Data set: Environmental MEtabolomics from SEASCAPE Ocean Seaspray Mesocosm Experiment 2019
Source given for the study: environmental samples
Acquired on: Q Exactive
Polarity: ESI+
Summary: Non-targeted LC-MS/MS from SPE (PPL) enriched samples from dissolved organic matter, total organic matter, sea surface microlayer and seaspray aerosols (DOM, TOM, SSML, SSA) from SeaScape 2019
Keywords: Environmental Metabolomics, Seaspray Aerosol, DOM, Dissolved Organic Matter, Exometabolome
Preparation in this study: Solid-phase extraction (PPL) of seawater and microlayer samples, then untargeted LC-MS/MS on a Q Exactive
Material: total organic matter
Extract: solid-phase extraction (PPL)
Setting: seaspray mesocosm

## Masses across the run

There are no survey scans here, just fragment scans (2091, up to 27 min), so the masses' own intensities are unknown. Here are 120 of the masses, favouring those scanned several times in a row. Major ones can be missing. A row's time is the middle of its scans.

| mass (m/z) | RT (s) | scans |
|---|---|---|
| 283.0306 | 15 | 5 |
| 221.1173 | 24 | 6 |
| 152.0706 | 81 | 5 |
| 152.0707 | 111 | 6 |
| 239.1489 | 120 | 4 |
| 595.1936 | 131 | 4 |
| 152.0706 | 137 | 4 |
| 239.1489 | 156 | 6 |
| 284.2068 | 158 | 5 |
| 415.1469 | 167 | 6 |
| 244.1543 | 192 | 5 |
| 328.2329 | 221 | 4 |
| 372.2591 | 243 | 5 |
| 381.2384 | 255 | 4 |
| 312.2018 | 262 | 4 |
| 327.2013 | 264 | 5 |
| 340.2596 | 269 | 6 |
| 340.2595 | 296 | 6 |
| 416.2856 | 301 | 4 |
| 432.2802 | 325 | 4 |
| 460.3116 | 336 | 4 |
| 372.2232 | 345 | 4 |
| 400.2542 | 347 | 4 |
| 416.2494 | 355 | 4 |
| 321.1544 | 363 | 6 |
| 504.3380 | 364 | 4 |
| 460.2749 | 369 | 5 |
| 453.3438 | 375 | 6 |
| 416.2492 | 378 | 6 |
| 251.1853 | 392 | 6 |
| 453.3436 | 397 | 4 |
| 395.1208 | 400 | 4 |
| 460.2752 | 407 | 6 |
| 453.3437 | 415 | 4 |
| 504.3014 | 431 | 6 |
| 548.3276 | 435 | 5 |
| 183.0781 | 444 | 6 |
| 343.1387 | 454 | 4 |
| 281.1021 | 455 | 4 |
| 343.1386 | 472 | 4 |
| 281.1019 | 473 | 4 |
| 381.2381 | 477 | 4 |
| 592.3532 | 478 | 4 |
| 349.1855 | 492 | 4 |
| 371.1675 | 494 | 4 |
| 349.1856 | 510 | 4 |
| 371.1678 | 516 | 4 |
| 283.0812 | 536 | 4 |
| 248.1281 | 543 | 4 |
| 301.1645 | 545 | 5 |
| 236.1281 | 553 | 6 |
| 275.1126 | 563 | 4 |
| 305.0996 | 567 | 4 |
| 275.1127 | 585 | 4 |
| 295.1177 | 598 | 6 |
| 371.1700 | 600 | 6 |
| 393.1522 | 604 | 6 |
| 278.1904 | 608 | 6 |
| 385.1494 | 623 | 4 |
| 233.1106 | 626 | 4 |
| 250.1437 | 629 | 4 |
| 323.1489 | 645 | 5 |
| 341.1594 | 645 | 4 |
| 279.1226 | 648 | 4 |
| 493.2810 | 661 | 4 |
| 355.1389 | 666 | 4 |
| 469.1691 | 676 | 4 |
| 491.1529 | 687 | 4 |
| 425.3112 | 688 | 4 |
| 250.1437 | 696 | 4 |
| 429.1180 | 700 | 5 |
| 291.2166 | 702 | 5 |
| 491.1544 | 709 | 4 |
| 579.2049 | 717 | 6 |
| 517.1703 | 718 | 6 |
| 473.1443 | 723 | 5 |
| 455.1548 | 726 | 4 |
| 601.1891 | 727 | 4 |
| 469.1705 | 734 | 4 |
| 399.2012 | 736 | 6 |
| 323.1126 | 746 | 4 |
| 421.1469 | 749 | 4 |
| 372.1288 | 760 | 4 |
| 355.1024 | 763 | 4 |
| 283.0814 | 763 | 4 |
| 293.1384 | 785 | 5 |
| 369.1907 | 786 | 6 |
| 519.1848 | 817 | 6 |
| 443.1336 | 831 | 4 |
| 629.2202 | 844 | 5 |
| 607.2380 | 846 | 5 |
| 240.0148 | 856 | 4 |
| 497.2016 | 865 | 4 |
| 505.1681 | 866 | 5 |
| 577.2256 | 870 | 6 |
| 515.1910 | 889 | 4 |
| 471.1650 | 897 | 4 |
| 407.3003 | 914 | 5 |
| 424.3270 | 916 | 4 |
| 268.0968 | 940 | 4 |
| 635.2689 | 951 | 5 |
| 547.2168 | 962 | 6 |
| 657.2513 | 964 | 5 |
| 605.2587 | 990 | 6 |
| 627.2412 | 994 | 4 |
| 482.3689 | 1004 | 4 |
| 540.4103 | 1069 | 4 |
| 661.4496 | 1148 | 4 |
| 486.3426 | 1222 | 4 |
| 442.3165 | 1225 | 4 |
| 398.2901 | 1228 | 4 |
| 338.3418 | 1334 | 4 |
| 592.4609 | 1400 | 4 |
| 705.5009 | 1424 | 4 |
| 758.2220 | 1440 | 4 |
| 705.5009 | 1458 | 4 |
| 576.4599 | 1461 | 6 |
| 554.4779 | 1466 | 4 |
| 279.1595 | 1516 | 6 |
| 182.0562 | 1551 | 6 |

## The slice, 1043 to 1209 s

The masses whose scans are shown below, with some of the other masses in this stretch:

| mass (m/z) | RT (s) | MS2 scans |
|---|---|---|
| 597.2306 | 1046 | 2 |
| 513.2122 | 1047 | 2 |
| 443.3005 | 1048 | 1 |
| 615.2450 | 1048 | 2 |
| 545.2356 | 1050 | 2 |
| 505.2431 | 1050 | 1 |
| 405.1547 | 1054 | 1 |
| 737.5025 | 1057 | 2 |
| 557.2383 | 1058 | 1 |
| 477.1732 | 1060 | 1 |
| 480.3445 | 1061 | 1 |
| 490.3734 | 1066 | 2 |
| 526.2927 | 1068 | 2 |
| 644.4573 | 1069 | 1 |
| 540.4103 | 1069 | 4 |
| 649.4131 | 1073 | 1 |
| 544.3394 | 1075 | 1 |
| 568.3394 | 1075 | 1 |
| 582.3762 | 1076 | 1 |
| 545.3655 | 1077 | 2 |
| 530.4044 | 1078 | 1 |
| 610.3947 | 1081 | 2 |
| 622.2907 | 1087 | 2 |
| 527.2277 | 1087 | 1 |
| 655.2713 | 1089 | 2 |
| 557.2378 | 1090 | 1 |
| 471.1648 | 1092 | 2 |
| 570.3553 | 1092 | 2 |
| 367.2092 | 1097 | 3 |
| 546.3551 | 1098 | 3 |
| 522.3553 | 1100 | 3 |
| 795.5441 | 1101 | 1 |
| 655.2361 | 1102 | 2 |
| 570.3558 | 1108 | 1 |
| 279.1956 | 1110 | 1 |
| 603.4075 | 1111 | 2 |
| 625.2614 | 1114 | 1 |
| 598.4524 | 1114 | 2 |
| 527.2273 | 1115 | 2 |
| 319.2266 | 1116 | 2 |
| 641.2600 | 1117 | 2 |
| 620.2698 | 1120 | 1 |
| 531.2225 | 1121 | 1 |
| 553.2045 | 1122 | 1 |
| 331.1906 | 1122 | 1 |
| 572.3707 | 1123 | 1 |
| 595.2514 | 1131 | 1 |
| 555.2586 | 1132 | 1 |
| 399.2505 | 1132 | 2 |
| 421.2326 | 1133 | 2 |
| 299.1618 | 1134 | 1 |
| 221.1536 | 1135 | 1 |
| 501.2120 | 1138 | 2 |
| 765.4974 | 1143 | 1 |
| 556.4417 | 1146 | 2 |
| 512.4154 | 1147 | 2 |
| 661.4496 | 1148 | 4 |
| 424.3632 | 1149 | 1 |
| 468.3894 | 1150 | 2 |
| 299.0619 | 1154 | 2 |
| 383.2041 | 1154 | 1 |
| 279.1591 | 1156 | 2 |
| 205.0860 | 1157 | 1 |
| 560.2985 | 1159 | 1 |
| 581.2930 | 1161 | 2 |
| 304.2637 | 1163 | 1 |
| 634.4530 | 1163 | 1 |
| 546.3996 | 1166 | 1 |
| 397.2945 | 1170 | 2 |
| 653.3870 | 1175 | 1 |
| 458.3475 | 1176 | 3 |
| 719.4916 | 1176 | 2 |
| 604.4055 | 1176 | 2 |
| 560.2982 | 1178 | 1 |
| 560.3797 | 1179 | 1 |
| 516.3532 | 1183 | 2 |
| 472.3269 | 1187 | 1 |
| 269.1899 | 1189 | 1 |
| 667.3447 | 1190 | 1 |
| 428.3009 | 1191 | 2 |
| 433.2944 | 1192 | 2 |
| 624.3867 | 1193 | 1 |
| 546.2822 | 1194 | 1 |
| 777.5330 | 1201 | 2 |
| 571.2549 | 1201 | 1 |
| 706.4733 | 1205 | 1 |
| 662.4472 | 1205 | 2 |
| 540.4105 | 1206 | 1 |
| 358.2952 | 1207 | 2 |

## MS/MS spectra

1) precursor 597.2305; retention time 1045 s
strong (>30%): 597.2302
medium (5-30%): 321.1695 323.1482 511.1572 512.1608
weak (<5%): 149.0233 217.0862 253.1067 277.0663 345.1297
Likely formula C30H38O11 ([M+Na]+, ion C30H38NaO11+). This ion alone may not settle the call. Estimated probability 0.88.
Assigned peaks: 597.2302: C30H38NaO11+ (precursor); 511.1572: C25H28NaO10+ (C5H10O lost); 323.1482: C17H23O6+; 321.1695: C18H25O5+; 253.1067: C13H17O5+; 217.0862: C13H13O3+; 149.0233: C8H5O3+

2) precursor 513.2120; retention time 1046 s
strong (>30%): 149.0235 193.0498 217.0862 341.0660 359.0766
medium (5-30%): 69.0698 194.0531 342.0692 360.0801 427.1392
Tentative composition C28H33O9+. Estimated probability 0.56.
Assigned peaks: 427.1392: C23H23O8+ (C5H10O lost); 359.0766: C18H15O8+; 341.0660: C18H13O7+; 217.0862: C13H13O3+; 193.0498: C10H9O4+; 149.0235: C8H5O3+; 69.0698: C5H9+

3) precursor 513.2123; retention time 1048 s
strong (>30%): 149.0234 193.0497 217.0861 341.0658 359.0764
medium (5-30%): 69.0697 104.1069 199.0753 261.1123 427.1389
Tentative composition C28H33O9+. Estimated probability 0.56.
Assigned peaks: 427.1389: C23H23O8+ (C5H10O lost); 359.0764: C18H15O8+; 341.0658: C18H13O7+; 261.1123: C15H17O4+; 217.0861: C13H13O3+; 199.0753: C13H11O2+; 193.0497: C10H9O4+; 149.0234: C8H5O3+; 69.0697: C5H9+

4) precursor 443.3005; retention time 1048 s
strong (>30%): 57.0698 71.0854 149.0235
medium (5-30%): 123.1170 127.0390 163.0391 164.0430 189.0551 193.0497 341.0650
Tentative composition C24H43O7+. Estimated probability 0.78.
Assigned peaks: 193.0497: C10H9O4+; 189.0551: C11H9O3+; 163.0391: C9H7O3+; 149.0235: C8H5O3+; 127.0390: C6H7O3+; 123.1170: C9H15+; 71.0854: C5H11+; 57.0698: C4H9+

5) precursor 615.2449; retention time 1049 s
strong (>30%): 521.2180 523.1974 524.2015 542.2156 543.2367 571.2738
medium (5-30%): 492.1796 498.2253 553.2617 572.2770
Likely formula C33H34N4O8 ([M+H]+, ion C33H35N4O8+). This scan alone may not settle the call. Estimated probability 0.86.
Assigned peaks: 542.2156: C30H30N4O6+•; 523.1974: C30H27N4O5+ (C3H8O3 lost); 492.1796: C31H26NO5+

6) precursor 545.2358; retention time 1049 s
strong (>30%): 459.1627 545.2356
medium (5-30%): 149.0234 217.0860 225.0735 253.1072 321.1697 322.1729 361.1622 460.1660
Likely formula C27H38O10 ([M+Na]+, ion C27H38NaO10+). Estimated probability 0.88.
Assigned peaks: 545.2356: C27H38NaO10+ (precursor); 459.1627: C22H28NaO9+ (C5H10O lost); 361.1622: C18H26NaO6+; 321.1697: C18H25O5+; 253.1072: C13H17O5+; 225.0735: C9H14NaO5+; 217.0860: C13H13O3+; 149.0234: C8H5O3+

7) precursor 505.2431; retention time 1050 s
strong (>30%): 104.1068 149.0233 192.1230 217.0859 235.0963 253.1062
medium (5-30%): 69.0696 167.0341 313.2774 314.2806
Tentative composition C27H37O9+. Estimated probability 0.65.
Assigned peaks: 253.1062: C13H17O5+; 235.0963: C13H15O4+; 217.0859: C13H13O3+; 167.0341: C8H7O4+; 149.0233: C8H5O3+; 69.0696: C5H9+

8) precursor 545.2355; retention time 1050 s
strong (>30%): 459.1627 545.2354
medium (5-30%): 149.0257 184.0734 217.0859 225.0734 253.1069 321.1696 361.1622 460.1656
Likely formula C27H38O10 ([M+Na]+, ion C27H38NaO10+). Estimated probability 0.87.
Assigned peaks: 545.2354: C27H38NaO10+ (precursor); 459.1627: C22H28NaO9+ (C5H10O lost); 361.1622: C18H26NaO6+; 321.1696: C18H25O5+; 253.1069: C13H17O5+; 225.0734: C9H14NaO5+; 217.0859: C13H13O3+

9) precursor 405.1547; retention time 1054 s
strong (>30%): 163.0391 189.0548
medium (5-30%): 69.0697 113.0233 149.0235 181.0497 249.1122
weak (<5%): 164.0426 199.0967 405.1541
Tentative composition C21H25O8+. Estimated probability 0.60.
Assigned peaks: 405.1541: C21H25O8+ (precursor); 249.1122: C14H17O4+; 189.0548: C11H9O3+; 181.0497: C9H9O4+; 163.0391: C9H7O3+; 149.0235: C8H5O3+; 113.0233: C5H5O3+; 69.0697: C5H9+

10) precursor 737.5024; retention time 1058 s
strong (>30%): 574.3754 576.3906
The ion is C36H74NaO13+. This ion alone may not settle the call.

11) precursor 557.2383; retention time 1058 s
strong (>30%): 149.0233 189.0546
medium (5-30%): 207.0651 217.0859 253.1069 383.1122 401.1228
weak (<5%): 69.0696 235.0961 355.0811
Tentative composition C30H37O10+. Estimated probability 0.65.
Assigned peaks: 401.1228: C21H21O8+; 383.1122: C21H19O7+; 253.1069: C13H17O5+; 235.0961: C13H15O4+; 217.0859: C13H13O3+; 207.0651: C11H11O4+; 189.0546: C11H9O3+; 149.0233: C8H5O3+; 69.0696: C5H9+

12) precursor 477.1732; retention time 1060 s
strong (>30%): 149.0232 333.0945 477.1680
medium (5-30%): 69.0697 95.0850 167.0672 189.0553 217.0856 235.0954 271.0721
Tentative composition C22H30NaO10+. This scan alone may not settle the call. Estimated probability 0.81.
Assigned peaks: 477.1680: C22H30NaO10+ (precursor); 333.0945: C15H18NaO7+; 217.0856: C13H13O3+; 189.0553: C11H9O3+; 167.0672: C7H12NaO3+; 149.0232: C8H5O3+; 95.0850: C7H11+; 69.0697: C5H9+

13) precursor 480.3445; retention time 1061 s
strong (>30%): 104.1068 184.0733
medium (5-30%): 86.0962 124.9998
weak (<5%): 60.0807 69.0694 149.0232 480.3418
The ion is C24H51NO6P+. Estimated probability 1.00. Likely class: Glycerophospholipids.
Assigned peaks: 480.3418: C24H51NO6P+ (precursor); 184.0733: C5H15NO4P+; 124.9998: C2H6O4P+; 104.1068: C5H14NO+; 86.0962: C5H12N+

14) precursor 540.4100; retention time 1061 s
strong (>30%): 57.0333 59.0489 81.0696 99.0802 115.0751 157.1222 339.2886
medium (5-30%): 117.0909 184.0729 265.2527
Likely formula C27H54O9 ([M+NH4]+, ion C27H58NO9+). Estimated probability 0.87. Likely class: Organooxygen compounds.
Assigned peaks: 265.2527: C18H33O+; 157.1222: C9H17O2+; 117.0909: C6H13O2+; 115.0751: C6H11O2+; 99.0802: C6H11O+; 81.0696: C6H9+; 59.0489: C3H7O+; 57.0333: C3H5O+
Possible structures for C27H54O9 [M+NH4]+ (probability): 0.19 C=CCOCC(C)OCC(C)OCC(C)OCC(C)OCC(C)OCC(C)OCC(C)OCC(C)O (in silico); 0.03 C=CCOC(C)COC(C)COC(C)COC(C)COC(C)COC(C)COC(C)COC(C)CO (in silico); 0.78 other

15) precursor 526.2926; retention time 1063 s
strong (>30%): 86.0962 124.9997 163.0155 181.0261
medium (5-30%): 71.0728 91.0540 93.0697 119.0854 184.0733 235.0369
Tentative composition C27H45NO7P+. Estimated probability 0.78. Likely class: Glycerophospholipids.
Assigned peaks: 235.0369: C8H12O6P+; 184.0733: C5H15NO4P+; 181.0261: C5H10O5P+; 163.0155: C5H8O4P+; 124.9997: C2H6O4P+; 119.0854: C9H11+; 93.0697: C7H9+; 91.0540: C7H7+; 86.0962: C5H12N+

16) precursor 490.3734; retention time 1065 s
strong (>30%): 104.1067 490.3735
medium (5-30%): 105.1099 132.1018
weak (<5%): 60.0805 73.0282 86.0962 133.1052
[M+H]+ of C26H51NO7; probably LDGCC 16:0, CCCCCCCCCCCCCCCC(=O)OCC(O)COC(OCC[N+](C)(C)C)C(=O)[O-] or a near isomer. Estimated probability 0.84.
Assigned peaks: 490.3735: C26H52NO7+ (precursor); 132.1018: C6H14NO2+; 104.1067: C5H14NO+

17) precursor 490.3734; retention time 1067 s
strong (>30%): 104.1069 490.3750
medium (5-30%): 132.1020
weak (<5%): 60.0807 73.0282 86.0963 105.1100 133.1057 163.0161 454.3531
[M+H]+ of C26H51NO7; probably LDGCC 16:0, CCCCCCCCCCCCCCCC(=O)OCC(O)COC(OCC[N+](C)(C)C)C(=O)[O-] or a near isomer. Estimated probability 0.84.
Assigned peaks: 490.3750: C26H52NO7+ (precursor); 132.1020: C6H14NO2+; 104.1069: C5H14NO+; 86.0963: C5H12N+

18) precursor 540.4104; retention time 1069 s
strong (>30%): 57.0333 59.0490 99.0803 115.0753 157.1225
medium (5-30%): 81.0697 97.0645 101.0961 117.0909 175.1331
Likely formula C27H54O9 ([M+NH4]+, ion C27H58NO9+). Estimated probability 0.90. Likely class: Organooxygen compounds.
Assigned peaks: 175.1331: C9H19O3+; 157.1225: C9H17O2+; 117.0909: C6H13O2+; 115.0753: C6H11O2+; 101.0961: C6H13O+; 99.0803: C6H11O+; 97.0645: C6H9O+; 81.0697: C6H9+; 59.0490: C3H7O+; 57.0333: C3H5O+
Possible structures for C27H54O9 [M+NH4]+ (probability): 0.19 C=CCOCC(C)OCC(C)OCC(C)OCC(C)OCC(C)OCC(C)OCC(C)OCC(C)O (in silico); 0.03 C=CCOC(C)COC(C)COC(C)COC(C)COC(C)COC(C)COC(C)COC(C)CO (in silico); 0.78 other

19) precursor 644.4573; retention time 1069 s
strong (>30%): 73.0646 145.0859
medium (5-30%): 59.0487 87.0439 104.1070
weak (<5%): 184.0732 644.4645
Likely formula C31H62O12 ([M+NH4]+, ion C31H66NO12+). Estimated probability 0.74.
Assigned peaks: 644.4645: C31H66NO12+ (precursor); 145.0859: C7H13O3+; 87.0439: C4H7O2+; 73.0646: C4H9O+; 59.0487: C3H7O+

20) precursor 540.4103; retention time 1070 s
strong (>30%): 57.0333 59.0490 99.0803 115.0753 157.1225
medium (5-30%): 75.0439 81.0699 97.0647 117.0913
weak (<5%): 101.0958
Likely formula C27H54O9 ([M+NH4]+, ion C27H58NO9+). Estimated probability 0.90. Likely class: Organooxygen compounds.
Assigned peaks: 157.1225: C9H17O2+; 117.0913: C6H13O2+; 115.0753: C6H11O2+; 99.0803: C6H11O+; 97.0647: C6H9O+; 81.0699: C6H9+; 75.0439: C3H7O2+; 59.0490: C3H7O+; 57.0333: C3H5O+
Possible structures for C27H54O9 [M+NH4]+ (probability): 0.19 C=CCOCC(C)OCC(C)OCC(C)OCC(C)OCC(C)OCC(C)OCC(C)OCC(C)O (in silico); 0.03 C=CCOC(C)COC(C)COC(C)COC(C)COC(C)COC(C)COC(C)COC(C)CO (in silico); 0.78 other

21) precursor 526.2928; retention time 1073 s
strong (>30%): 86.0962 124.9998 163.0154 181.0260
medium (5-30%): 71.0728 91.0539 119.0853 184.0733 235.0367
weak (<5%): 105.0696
Tentative composition C27H45NO7P+. Estimated probability 0.78. Likely class: Glycerophospholipids.
Assigned peaks: 235.0367: C8H12O6P+; 184.0733: C5H15NO4P+; 181.0260: C5H10O5P+; 163.0154: C5H8O4P+; 124.9998: C2H6O4P+; 119.0853: C9H11+; 105.0696: C8H9+; 91.0539: C7H7+; 86.0962: C5H12N+

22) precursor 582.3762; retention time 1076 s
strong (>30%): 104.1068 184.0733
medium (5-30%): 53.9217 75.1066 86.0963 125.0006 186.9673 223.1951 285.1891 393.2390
Likely formula C28H56NO9P ([M+H]+, ion C28H57NO9P+). Estimated probability 0.86. Likely class: Glycerophospholipids.
Assigned peaks: 393.2390: C19H38O6P+; 184.0733: C5H15NO4P+; 125.0006: C2H6O4P+; 104.1068: C5H14NO+; 86.0963: C5H12N+

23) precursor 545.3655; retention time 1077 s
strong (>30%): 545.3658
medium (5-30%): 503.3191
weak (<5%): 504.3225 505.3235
Likely formula C27H54O9 ([M+Na]+, ion C27H54NaO9+). Estimated probability 0.84. Likely class: Organooxygen compounds. This ion alone may not settle the call.
Assigned peaks: 545.3658: C27H54NaO9+ (precursor); 503.3191: C24H48NaO9+ (C3H6 lost)

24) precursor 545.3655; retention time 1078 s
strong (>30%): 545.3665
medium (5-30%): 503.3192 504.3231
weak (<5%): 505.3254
The ion is C27H54NaO9+. This ion alone may not settle the call.

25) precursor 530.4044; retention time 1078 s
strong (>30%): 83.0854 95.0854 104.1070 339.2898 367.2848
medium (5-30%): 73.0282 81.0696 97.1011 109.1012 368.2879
Ranked ion formulas (unconfirmed): C29H56NO7+, score 0.69. If C29H56NO7+: assigned product ions: 367.2848 C22H39O4+, 339.2898 C21H39O3+, 109.1012 C8H13+, 104.1070 C5H14NO+, 97.1011 C7H13+, 95.0854 C7H11+, 83.0854 C6H11+, 81.0696 C6H9+, 73.0282 C3H5O2+.

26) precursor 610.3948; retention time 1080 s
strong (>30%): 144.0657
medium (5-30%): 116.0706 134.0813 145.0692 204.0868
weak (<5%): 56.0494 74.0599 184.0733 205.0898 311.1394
Small ions: 144.0657 C6H10NO3+, 134.0813 C5H12NO3+, 116.0706 C5H10NO2+.

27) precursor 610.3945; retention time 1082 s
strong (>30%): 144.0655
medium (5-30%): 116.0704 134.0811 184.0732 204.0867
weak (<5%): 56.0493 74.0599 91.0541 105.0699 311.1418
Small ions: 144.0655 C6H10NO3+, 134.0811 C5H12NO3+, 116.0704 C5H10NO2+. Ranked ion formulas (unconfirmed): C33H56NO9+, score 0.84.

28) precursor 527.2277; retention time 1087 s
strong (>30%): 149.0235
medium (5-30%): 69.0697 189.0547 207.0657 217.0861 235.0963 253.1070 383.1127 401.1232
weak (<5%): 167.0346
Tentative composition C29H35O9+. Estimated probability 0.64.
Assigned peaks: 401.1232: C21H21O8+; 383.1127: C21H19O7+; 253.1070: C13H17O5+; 235.0963: C13H15O4+; 217.0861: C13H13O3+; 207.0657: C11H11O4+; 189.0547: C11H9O3+; 149.0235: C8H5O3+; 69.0697: C5H9+

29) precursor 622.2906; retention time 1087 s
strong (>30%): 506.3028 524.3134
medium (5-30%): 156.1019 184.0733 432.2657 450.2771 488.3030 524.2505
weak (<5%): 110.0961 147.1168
Neutral losses: H3PO4 to 524.3134. Small ions: 156.1019 C8H14NO2+.

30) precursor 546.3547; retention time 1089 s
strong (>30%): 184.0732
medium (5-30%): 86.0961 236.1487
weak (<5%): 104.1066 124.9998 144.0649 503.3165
lysophosphatidylcholine; LPC 20:3; C28H52NO7P; [M+H]+. Double-bond position and branching are not determined.
Assigned peaks: 184.0732: C5H15NO4P+; 104.1066: C5H14NO+; 86.0961: C5H12N+

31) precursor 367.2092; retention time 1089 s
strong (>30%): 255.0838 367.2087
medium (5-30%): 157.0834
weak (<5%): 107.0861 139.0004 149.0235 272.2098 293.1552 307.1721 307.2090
Likely formula C18H32O6 ([M+Na]+, ion C18H32NaO6+). Estimated probability 0.95. Likely class: Fatty Acyls.
Assigned peaks: 367.2087: C18H32NaO6+ (precursor); 255.0838: C10H16NaO6+; 157.0834: C6H14NaO3+

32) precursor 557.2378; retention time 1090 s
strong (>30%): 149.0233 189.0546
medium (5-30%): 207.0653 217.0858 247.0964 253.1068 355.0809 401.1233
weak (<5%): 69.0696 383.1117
Tentative composition C30H37O10+. Estimated probability 0.65.
Assigned peaks: 401.1233: C21H21O8+; 355.0809: C19H15O7+; 253.1068: C13H17O5+; 247.0964: C14H15O4+; 217.0858: C13H13O3+; 207.0653: C11H11O4+; 189.0546: C11H9O3+; 149.0233: C8H5O3+; 69.0696: C5H9+

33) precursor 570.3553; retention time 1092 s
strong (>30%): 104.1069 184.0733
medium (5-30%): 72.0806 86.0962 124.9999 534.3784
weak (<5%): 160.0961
LPC 22:5, C30H52NO7P, [M+H]+; lysophosphatidylcholine by its class-specific fragments.
Assigned peaks: 184.0733: C5H15NO4P+; 124.9999: C2H6O4P+; 104.1069: C5H14NO+; 86.0962: C5H12N+; 72.0806: C4H10N+

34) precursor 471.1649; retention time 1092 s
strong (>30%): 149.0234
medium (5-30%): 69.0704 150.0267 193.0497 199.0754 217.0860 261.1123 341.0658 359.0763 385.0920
Tentative composition C25H27O9+. May be an in-source fragment. Estimated probability 0.86.
Assigned peaks: 385.0920: C20H17O8+ (C5H10O lost); 359.0763: C18H15O8+; 341.0658: C18H13O7+; 261.1123: C15H17O4+; 217.0860: C13H13O3+; 199.0754: C13H11O2+; 193.0497: C10H9O4+; 149.0234: C8H5O3+; 69.0704: C5H9+

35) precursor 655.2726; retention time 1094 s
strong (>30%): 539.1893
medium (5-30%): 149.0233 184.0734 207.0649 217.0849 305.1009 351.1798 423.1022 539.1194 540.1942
Likely formula C33H44O12 ([M+Na]+, ion C33H44NaO12+). Estimated probability 0.91.
Assigned peaks: 539.1893: C27H32NaO10+; 351.1798: C19H27O6+; 217.0849: C13H13O3+; 207.0649: C11H11O4+; 149.0233: C8H5O3+

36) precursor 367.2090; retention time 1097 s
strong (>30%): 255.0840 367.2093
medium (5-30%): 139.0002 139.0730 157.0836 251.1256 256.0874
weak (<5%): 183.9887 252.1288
Likely formula C18H32O6 ([M+Na]+, ion C18H32NaO6+). Estimated probability 1.00. Likely class: Fatty Acyls.
Assigned peaks: 367.2093: C18H32NaO6+ (precursor); 255.0840: C10H16NaO6+; 251.1256: C12H20NaO4+; 157.0836: C6H14NaO3+; 139.0730: C6H12NaO2+; 139.0002: C4H4NaO4+

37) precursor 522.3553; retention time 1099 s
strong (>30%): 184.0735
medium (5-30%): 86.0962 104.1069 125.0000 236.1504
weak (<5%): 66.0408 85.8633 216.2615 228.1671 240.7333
Lipid: LPC 18:1 (C26H52NO7P, [M+H]+). The chain is known only by its carbons and double bonds.
Assigned peaks: 184.0735: C5H15NO4P+; 125.0000: C2H6O4P+; 104.1069: C5H14NO+; 86.0962: C5H12N+

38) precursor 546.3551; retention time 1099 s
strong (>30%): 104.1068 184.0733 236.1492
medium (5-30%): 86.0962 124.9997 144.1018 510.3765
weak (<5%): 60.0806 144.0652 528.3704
Fragments are those of a lysophosphatidylcholine. Mass fits LPC 20:3, C28H52NO7P, as [M+H]+. Double-bond position and branching are not determined.
Assigned peaks: 184.0733: C5H15NO4P+; 144.1018: C7H14NO2+; 144.0652: C6H10NO3+; 124.9997: C2H6O4P+; 104.1068: C5H14NO+; 86.0962: C5H12N+

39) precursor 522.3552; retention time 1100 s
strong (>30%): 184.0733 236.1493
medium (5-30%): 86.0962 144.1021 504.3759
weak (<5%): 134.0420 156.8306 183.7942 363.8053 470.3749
The ion is C26H53NO7P+.

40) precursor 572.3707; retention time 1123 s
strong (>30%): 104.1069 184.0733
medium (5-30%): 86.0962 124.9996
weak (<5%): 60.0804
LPC 22:4, C30H54NO7P, [M+H]+; lysophosphatidylcholine by its class-specific fragments. The chain is known only by its carbons and double bonds.
Assigned peaks: 184.0733: C5H15NO4P+; 124.9996: C2H6O4P+; 104.1069: C5H14NO+; 86.0962: C5H12N+

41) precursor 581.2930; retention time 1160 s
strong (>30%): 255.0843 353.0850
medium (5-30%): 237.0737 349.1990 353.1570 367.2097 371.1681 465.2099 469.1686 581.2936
Likely formula C28H46O11 ([M+Na]+, ion C28H46NaO11+). Estimated probability 0.97.
Assigned peaks: 581.2936: C28H46NaO11+ (precursor); 469.1686: C20H30NaO11+; 465.2099: C22H34NaO9+; 371.1681: C16H28NaO8+; 367.2097: C18H32NaO6+; 353.1570: C16H26NaO7+; 353.0850: C14H18NaO9+; 349.1990: C18H30NaO5+; 255.0843: C10H16NaO6+; 237.0737: C10H14NaO5+

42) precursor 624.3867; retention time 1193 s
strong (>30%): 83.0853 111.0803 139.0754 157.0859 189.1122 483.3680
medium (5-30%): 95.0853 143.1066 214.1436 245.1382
The ion is C30H59NO10P+. Estimated probability 1.00. Likely class: Glycerophospholipids.
Assigned peaks: 483.3680: C28H51O6+; 245.1382: C12H21O5+; 214.1436: C11H20NO3+; 189.1122: C9H17O4+; 157.0859: C8H13O3+; 143.1066: C8H15O2+; 139.0754: C8H11O2+; 111.0803: C7H11O+; 95.0853: C7H11+; 83.0853: C6H11+

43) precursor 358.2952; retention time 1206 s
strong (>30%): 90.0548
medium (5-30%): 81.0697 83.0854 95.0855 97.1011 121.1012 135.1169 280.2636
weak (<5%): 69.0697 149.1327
The ion is C20H40NO4+. Estimated probability 1.00. Likely class: Carboxylic acids and derivatives.
Assigned peaks: 280.2636: C18H34NO+ (C2H6O3 lost); 135.1169: C10H15+; 121.1012: C9H13+; 97.1011: C7H13+; 95.0855: C7H11+; 90.0548: C3H8NO2+; 83.0854: C6H11+; 81.0697: C6H9+; 69.0697: C5H9+

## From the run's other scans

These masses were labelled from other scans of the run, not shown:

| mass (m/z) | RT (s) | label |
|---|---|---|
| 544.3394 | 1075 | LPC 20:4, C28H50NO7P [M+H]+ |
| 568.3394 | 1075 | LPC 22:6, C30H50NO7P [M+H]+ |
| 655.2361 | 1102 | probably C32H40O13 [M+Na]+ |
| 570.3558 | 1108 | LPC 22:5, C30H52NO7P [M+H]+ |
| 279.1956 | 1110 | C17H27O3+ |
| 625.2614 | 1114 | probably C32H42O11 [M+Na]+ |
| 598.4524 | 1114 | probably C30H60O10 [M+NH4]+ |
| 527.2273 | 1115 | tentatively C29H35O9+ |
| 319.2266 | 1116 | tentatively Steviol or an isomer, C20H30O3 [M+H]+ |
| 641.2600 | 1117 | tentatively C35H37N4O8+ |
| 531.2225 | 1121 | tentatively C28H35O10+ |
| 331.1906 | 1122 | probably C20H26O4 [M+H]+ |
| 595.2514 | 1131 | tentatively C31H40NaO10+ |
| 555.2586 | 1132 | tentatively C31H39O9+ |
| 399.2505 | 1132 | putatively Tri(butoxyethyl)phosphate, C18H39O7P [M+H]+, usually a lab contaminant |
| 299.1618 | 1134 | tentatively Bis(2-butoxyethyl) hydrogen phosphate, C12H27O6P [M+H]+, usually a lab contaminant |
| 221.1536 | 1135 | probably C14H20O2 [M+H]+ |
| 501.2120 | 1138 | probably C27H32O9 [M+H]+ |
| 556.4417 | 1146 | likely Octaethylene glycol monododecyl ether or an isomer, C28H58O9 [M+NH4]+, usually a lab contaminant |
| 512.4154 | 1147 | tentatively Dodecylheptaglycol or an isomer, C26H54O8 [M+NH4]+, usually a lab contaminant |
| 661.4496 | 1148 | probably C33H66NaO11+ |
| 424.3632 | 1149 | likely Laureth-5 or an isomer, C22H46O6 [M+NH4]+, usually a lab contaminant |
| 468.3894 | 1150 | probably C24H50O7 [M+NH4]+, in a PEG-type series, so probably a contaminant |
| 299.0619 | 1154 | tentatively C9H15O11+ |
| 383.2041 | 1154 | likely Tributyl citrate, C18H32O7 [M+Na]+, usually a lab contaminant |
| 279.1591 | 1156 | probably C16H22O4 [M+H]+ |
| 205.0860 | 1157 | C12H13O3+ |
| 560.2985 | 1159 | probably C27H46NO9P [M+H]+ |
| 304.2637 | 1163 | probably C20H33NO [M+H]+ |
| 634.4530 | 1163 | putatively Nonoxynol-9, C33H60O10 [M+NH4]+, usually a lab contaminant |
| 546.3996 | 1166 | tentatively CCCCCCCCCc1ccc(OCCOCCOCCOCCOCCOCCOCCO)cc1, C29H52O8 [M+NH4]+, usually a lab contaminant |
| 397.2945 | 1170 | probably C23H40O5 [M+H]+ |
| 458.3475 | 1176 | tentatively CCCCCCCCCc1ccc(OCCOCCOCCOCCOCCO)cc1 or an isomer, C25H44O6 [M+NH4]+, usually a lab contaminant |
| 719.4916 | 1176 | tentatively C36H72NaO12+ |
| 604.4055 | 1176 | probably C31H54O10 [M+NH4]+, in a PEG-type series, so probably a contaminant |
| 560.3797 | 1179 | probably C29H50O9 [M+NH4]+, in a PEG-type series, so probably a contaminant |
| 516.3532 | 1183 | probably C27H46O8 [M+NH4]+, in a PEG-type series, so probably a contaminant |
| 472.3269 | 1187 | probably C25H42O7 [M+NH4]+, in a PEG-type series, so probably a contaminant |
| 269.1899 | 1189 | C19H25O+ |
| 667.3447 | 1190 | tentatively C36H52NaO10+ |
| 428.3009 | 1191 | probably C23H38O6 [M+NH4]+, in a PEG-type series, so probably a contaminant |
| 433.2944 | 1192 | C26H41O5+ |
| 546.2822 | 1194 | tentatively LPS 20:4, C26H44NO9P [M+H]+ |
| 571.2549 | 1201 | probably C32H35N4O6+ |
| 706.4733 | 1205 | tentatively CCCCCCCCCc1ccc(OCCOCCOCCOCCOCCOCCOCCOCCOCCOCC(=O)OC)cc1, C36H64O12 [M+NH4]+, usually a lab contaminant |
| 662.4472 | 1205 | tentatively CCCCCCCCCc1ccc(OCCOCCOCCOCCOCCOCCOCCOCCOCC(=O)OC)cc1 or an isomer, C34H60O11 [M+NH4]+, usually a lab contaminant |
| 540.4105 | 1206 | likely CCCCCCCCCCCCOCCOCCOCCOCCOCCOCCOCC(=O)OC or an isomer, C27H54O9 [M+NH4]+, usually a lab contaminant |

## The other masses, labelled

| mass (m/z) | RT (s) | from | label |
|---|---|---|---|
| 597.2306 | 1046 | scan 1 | probably C30H38O11 [M+Na]+ |
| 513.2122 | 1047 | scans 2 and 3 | tentatively C28H33O9+ |
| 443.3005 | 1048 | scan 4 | tentatively C24H43O7+ |
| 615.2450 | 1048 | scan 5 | probably C33H34N4O8 [M+H]+ |
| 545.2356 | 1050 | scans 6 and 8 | probably C27H38O10 [M+Na]+ |
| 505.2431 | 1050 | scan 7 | tentatively C27H37O9+ |
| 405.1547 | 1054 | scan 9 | tentatively C21H25O8+ |
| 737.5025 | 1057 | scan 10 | probably C36H74NaO13+ |
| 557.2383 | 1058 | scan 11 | tentatively C30H37O10+ |
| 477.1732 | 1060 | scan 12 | tentatively C22H30NaO10+ |
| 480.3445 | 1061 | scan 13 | C24H51NO6P+ |
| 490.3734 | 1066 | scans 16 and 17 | likely LDGCC 16:0 or an isomer, C26H51NO7 [M+H]+ |
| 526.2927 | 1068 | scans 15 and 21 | tentatively C27H45NO7P+ |
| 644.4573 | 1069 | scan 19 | probably C31H62O12 [M+NH4]+ |
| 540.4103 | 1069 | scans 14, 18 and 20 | probably C27H54O9 [M+NH4]+ |
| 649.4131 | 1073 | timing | probably [M+Na]+ of the molecule that gives 644.4573 (C31H62O12) |
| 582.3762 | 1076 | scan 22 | probably C28H56NO9P [M+H]+ |
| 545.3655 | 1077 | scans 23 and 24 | probably C27H54O9 [M+Na]+ |
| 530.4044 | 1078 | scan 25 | unlabelled |
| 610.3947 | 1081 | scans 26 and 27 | unlabelled |
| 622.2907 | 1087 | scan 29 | unlabelled |
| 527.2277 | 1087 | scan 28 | tentatively C29H35O9+ |
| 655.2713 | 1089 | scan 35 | probably C33H44O12 [M+Na]+ |
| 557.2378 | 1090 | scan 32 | tentatively C30H37O10+ |
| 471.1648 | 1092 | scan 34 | tentatively C25H27O9+ |
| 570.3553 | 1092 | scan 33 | LPC 22:5, C30H52NO7P [M+H]+ |
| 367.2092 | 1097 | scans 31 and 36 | probably C18H32O6 [M+Na]+ |
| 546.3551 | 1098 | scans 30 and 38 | LPC 20:3, C28H52NO7P [M+H]+ |
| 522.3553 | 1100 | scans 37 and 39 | LPC 18:1, C26H52NO7P [M+H]+ |
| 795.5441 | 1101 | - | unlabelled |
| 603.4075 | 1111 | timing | probably [M+Na]+ of the molecule that gives 598.4524 (C30H60O10) |
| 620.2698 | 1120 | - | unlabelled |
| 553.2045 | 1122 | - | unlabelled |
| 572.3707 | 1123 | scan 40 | LPC 22:4, C30H54NO7P [M+H]+ |
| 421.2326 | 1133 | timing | probably [M+Na]+ of the molecule that gives 399.2505 (putatively Tri(butoxyethyl)phosphate), usually a lab contaminant |
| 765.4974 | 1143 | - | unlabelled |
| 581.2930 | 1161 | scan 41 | probably C28H46O11 [M+Na]+ |
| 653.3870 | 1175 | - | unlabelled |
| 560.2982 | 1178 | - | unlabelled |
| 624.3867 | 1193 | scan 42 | C30H59NO10P+ |
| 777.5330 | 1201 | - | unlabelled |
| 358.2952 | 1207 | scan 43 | C20H40NO4+ |

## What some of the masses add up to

- At 1069 s, 2 masses probably come from one molecule, C31H62O12: 644.4573 [M+NH4]+ and 649.4131 [M+Na]+.
- At 1114 s, 2 masses probably come from one molecule, C30H60O10: 598.4524 [M+NH4]+ and 603.4075 [M+Na]+.
- At 1132 s, 2 masses probably come from one molecule, putatively Tri(butoxyethyl)phosphate (C18H39O7P), usually a lab contaminant: 399.2505 [M+H]+ and 421.2326 [M+Na]+.